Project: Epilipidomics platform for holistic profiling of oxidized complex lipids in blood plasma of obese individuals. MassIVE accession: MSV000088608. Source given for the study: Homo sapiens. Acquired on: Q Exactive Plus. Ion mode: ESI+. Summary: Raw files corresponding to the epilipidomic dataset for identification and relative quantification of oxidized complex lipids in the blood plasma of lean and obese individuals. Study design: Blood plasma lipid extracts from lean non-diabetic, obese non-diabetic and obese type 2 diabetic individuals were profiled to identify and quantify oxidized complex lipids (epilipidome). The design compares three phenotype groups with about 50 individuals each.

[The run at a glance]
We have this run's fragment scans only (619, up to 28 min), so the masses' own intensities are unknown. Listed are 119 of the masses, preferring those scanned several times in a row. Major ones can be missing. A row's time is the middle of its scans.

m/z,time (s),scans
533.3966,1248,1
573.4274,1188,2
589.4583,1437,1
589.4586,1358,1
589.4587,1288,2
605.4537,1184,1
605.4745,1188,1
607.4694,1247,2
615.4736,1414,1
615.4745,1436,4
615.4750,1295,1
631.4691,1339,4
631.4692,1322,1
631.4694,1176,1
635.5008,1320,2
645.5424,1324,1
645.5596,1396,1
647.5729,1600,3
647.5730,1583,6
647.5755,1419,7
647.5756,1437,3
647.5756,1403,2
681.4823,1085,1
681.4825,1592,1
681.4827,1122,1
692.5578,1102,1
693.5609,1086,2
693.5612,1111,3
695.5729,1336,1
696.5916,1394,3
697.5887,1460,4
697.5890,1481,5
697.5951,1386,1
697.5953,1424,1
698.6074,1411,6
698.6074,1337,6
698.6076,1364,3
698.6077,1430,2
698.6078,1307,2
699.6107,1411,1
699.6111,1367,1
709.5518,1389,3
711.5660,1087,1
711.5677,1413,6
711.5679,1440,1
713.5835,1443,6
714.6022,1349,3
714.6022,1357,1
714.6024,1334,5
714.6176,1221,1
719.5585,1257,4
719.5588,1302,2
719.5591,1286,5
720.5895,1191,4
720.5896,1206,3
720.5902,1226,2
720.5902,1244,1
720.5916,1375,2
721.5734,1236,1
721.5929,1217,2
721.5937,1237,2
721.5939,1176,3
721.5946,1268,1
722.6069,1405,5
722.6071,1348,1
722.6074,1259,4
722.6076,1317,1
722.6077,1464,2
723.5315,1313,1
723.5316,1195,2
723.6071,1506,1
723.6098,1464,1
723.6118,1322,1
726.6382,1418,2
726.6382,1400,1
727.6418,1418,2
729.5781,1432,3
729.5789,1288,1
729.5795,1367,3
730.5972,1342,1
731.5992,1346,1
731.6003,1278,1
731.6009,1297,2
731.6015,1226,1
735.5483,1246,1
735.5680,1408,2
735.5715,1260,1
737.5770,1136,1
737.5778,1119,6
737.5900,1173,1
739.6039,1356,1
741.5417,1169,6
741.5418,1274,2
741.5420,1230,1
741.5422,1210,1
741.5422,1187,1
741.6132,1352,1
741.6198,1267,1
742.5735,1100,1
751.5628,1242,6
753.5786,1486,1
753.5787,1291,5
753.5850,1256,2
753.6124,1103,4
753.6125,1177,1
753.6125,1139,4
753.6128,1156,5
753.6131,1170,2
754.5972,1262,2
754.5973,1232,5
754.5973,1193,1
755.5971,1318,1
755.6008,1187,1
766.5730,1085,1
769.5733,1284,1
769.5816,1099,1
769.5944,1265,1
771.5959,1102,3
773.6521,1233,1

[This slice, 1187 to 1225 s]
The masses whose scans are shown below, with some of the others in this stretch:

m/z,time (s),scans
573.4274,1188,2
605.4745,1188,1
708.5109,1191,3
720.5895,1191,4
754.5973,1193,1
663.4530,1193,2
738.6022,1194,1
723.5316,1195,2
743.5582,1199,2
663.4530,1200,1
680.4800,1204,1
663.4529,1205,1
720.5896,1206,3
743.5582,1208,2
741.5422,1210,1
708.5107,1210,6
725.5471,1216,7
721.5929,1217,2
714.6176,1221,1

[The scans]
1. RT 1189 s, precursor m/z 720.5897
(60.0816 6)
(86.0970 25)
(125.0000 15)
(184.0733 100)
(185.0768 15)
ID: ether phosphatidylcholine; PC O-32:0; C40H82NO7P; [M+H]+.

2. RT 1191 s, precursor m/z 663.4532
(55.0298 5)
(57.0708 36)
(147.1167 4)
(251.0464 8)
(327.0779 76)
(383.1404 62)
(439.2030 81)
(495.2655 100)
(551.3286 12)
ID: Ion formula C42H64O4P+; adduct and structure open.

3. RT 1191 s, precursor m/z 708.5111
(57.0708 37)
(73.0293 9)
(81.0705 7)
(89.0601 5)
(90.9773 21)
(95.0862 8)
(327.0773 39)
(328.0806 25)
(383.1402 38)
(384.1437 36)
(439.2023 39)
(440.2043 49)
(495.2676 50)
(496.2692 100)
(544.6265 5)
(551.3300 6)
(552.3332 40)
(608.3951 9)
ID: Small ions: 95.0862 C7H11+, 89.0601 C4H9O2+, 81.0705 C6H9+. Formula: undetermined. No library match.

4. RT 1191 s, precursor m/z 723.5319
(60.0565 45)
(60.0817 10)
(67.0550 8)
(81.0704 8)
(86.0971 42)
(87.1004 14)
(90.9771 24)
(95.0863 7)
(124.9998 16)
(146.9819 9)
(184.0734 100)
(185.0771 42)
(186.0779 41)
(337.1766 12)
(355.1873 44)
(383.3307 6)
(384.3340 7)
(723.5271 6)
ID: Small ions: 95.0863 C7H11+, 86.0971 C5H12N+, 81.0704 C6H9+. Formula: undetermined. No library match.

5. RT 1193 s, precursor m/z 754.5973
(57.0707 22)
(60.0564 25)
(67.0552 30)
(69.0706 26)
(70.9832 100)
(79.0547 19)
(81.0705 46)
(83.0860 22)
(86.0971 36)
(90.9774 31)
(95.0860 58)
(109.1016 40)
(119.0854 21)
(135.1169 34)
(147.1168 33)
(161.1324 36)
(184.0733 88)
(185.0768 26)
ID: Small ions: 109.1016 C8H13+, 95.0860 C7H11+, 86.0971 C5H12N+, 81.0705 C6H9+, 69.0706 C5H9+. Formula: undetermined. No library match.

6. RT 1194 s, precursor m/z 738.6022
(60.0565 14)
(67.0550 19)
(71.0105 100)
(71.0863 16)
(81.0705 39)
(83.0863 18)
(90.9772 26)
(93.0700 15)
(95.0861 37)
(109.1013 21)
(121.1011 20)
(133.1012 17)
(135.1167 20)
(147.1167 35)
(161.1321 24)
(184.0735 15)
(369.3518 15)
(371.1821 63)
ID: Small ions: 109.1013 C8H13+, 95.0861 C7H11+, 83.0863 C6H11+, 81.0705 C6H9+, 71.0863 C5H11+. Formula: undetermined. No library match.

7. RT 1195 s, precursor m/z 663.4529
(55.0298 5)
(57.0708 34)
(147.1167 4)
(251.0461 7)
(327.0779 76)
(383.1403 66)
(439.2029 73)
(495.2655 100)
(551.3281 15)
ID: Ion formula C42H64O4P+; adduct and structure open.

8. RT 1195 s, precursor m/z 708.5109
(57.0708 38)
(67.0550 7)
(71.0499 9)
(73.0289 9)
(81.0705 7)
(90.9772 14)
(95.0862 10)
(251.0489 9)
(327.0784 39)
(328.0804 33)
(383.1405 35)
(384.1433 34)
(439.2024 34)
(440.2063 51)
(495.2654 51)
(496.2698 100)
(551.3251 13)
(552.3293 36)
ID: Small ions: 95.0862 C7H11+, 81.0705 C6H9+, 73.0289 C3H5O2+, 67.0550 C5H7+. Formula: undetermined. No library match.

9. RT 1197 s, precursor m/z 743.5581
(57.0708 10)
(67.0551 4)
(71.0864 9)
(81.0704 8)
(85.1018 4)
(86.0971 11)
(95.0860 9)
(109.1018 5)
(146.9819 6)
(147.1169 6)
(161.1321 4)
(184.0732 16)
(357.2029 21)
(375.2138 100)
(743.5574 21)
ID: Small ions: 95.0860 C7H11+, 86.0971 C5H12N+, 81.0704 C6H9+. Formula: undetermined. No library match.

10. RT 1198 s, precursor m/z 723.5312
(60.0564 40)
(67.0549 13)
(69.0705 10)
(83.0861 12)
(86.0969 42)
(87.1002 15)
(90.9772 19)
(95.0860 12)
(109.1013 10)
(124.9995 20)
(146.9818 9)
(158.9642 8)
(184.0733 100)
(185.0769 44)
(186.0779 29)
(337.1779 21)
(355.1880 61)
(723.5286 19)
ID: Small ions: 95.0860 C7H11+, 86.0969 C5H12N+, 83.0861 C6H11+, 69.0705 C5H9+, 67.0549 C5H7+. Formula: undetermined. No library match.

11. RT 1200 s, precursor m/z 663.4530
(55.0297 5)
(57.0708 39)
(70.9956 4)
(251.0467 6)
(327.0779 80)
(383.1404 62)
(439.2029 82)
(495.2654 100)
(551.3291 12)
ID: Ion formula C42H64O4P+; adduct and structure open.

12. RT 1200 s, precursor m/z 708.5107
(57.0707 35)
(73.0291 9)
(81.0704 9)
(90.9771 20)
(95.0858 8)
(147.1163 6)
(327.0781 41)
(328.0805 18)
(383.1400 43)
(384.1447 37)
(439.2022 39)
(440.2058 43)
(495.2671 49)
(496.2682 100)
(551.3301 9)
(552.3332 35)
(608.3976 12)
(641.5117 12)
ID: Small ions: 95.0858 C7H11+, 81.0704 C6H9+, 73.0291 C3H5O2+. Formula: undetermined. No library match.

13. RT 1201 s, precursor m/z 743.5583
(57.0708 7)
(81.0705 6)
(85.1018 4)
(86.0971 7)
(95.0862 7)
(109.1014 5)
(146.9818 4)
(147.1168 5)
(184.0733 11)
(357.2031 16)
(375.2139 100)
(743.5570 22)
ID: Small ions: 95.0862 C7H11+, 86.0971 C5H12N+, 81.0705 C6H9+. Formula: undetermined. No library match.

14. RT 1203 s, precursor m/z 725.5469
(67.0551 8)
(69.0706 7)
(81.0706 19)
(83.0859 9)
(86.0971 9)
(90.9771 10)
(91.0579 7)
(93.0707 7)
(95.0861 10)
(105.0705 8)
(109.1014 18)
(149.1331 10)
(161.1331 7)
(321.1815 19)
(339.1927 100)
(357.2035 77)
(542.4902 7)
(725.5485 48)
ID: Ion formula C40H79NaO7P+; adduct and structure open. This ion alone may not settle the call.

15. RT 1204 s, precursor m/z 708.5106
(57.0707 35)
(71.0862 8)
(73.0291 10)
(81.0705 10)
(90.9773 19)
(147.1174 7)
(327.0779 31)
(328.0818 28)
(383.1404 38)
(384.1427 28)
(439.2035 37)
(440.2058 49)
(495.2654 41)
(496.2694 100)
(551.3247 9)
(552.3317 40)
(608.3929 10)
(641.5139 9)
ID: Small ions: 81.0705 C6H9+, 73.0291 C3H5O2+, 71.0862 C5H11+. Formula: undetermined. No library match.

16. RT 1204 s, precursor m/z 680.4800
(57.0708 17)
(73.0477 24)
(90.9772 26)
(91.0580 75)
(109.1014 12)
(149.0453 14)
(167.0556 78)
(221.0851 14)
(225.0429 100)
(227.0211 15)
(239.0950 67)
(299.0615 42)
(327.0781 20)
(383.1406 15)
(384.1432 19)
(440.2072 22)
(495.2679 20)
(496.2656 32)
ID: Ion formula C42H67NO4P+; adduct and structure open. This ion alone may not settle the call.

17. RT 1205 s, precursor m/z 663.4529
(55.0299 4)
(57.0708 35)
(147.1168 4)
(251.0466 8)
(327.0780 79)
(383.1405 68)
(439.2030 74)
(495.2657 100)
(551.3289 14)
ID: Ion formula C42H64O4P+; adduct and structure open.

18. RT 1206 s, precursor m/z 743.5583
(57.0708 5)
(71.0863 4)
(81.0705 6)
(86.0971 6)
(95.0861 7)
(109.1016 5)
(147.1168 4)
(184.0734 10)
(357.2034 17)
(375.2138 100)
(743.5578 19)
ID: Small ions: 95.0861 C7H11+, 86.0971 C5H12N+, 81.0705 C6H9+. Formula: undetermined. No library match.

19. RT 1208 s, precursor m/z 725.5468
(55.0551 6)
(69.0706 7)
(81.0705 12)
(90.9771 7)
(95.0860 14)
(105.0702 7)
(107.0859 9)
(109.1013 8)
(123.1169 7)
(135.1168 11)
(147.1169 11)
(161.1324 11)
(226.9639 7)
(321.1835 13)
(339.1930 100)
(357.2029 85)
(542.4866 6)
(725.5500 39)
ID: Ion formula probably C40H79NaO7P+. This ion alone may not settle the call.

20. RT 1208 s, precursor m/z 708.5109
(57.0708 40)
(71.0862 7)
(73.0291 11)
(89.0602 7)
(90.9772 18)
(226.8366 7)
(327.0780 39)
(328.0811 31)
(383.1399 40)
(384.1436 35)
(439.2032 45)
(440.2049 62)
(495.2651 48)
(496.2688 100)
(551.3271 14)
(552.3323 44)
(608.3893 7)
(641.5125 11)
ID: Small ions: 89.0602 C4H9O2+, 73.0291 C3H5O2+, 71.0862 C5H11+. Formula: undetermined. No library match.

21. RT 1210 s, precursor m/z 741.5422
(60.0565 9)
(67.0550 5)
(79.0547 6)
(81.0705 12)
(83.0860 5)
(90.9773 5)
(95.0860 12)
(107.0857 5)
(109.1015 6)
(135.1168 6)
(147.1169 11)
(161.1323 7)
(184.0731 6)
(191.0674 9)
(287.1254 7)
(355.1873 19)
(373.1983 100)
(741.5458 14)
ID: Small ions: 109.1015 C8H13+, 95.0860 C7H11+, 83.0860 C6H11+, 81.0705 C6H9+, 79.0547 C6H7+. Formula: undetermined. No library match.

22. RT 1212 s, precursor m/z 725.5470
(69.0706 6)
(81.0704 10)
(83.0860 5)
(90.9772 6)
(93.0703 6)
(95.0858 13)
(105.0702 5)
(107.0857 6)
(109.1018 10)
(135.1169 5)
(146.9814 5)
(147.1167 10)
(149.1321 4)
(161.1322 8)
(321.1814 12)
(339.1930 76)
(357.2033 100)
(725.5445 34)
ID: Ion formula C40H79NaO7P+; adduct and structure open. This ion alone may not settle the call.

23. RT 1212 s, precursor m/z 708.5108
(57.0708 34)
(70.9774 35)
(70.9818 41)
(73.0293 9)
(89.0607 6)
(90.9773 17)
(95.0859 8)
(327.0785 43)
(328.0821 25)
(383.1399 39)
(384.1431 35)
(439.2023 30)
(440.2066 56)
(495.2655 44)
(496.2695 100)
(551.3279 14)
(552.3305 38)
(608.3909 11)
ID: Small ions: 95.0859 C7H11+. Formula: undetermined. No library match.

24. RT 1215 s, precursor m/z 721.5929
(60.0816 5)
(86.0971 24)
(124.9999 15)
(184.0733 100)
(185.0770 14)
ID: Ion formula C40H83NO7P+; adduct and structure open. The selected precursor is its M+1 isotope peak. Estimated probability 0.98.

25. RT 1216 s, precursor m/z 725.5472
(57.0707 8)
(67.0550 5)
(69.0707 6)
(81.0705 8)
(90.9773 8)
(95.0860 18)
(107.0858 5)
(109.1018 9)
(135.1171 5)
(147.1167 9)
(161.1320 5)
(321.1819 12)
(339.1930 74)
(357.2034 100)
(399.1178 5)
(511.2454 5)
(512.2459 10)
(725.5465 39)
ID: Ion formula probably C40H79NaO7P+. This ion alone may not settle the call.

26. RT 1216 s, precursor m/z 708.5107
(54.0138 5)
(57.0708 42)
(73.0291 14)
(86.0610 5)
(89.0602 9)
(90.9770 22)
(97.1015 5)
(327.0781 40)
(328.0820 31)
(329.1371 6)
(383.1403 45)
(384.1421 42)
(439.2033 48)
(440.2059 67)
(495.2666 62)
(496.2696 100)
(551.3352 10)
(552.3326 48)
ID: Small ions: 97.1015 C7H13+, 89.0602 C4H9O2+, 73.0291 C3H5O2+. Formula: undetermined. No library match.

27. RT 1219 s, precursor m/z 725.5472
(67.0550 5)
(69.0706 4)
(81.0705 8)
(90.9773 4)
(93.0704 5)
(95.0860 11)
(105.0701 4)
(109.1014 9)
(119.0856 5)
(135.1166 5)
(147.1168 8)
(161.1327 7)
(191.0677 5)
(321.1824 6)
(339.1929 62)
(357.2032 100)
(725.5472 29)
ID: Ion formula probably C40H79NaO7P+. This ion alone may not settle the call.

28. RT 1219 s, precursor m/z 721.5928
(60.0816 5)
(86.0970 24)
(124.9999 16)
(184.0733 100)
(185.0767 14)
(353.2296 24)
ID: Ion formula C40H83NO7P+; adduct and structure open. The selected precursor is its M+1 isotope peak. Estimated probability 0.98.

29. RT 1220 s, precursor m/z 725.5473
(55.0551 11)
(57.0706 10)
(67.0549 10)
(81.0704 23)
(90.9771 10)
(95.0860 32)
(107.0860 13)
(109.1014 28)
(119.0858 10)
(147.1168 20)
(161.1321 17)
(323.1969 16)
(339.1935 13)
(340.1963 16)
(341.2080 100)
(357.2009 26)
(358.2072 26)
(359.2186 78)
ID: Small ions: 109.1014 C8H13+, 107.0860 C8H11+, 95.0860 C7H11+, 81.0704 C6H9+, 67.0549 C5H7+. Formula: undetermined. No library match.

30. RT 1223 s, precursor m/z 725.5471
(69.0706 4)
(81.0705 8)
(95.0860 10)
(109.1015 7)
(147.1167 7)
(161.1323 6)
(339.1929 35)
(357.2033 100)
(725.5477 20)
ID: Ion formula C40H79NaO7P+; adduct and structure open. This ion alone may not settle the call.

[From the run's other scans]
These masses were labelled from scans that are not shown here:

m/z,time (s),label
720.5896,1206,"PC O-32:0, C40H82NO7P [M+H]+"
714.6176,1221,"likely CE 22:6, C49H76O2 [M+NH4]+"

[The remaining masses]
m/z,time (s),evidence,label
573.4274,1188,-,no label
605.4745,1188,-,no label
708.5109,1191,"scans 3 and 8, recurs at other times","no label (perhaps background, or a peak's tail)"
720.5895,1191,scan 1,"PC O-32:0, C40H82NO7P [M+H]+"
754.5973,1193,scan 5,no label
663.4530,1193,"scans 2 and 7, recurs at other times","probably C42H64O4P+ (perhaps background, or a peak's tail)"
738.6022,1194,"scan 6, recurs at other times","no label (perhaps background, or a peak's tail)"
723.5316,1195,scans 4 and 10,no label
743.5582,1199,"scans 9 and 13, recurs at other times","no label (perhaps background, or a peak's tail)"
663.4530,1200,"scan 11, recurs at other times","probably C42H64O4P+ (perhaps background, or a peak's tail)"
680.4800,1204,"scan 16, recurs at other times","probably C42H67NO4P+ (perhaps background, or a peak's tail)"
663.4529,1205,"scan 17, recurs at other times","probably C42H64O4P+ (perhaps background, or a peak's tail)"
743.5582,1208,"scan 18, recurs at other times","no label (perhaps background, or a peak's tail)"
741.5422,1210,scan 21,no label
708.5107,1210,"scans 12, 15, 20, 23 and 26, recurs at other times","no label (perhaps background, or a peak's tail)"
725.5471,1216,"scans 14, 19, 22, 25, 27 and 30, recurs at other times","probably C40H79NaO7P+ (perhaps background, or a peak's tail)"
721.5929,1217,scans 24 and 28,perhaps an isotope peak of C40H83NO7P+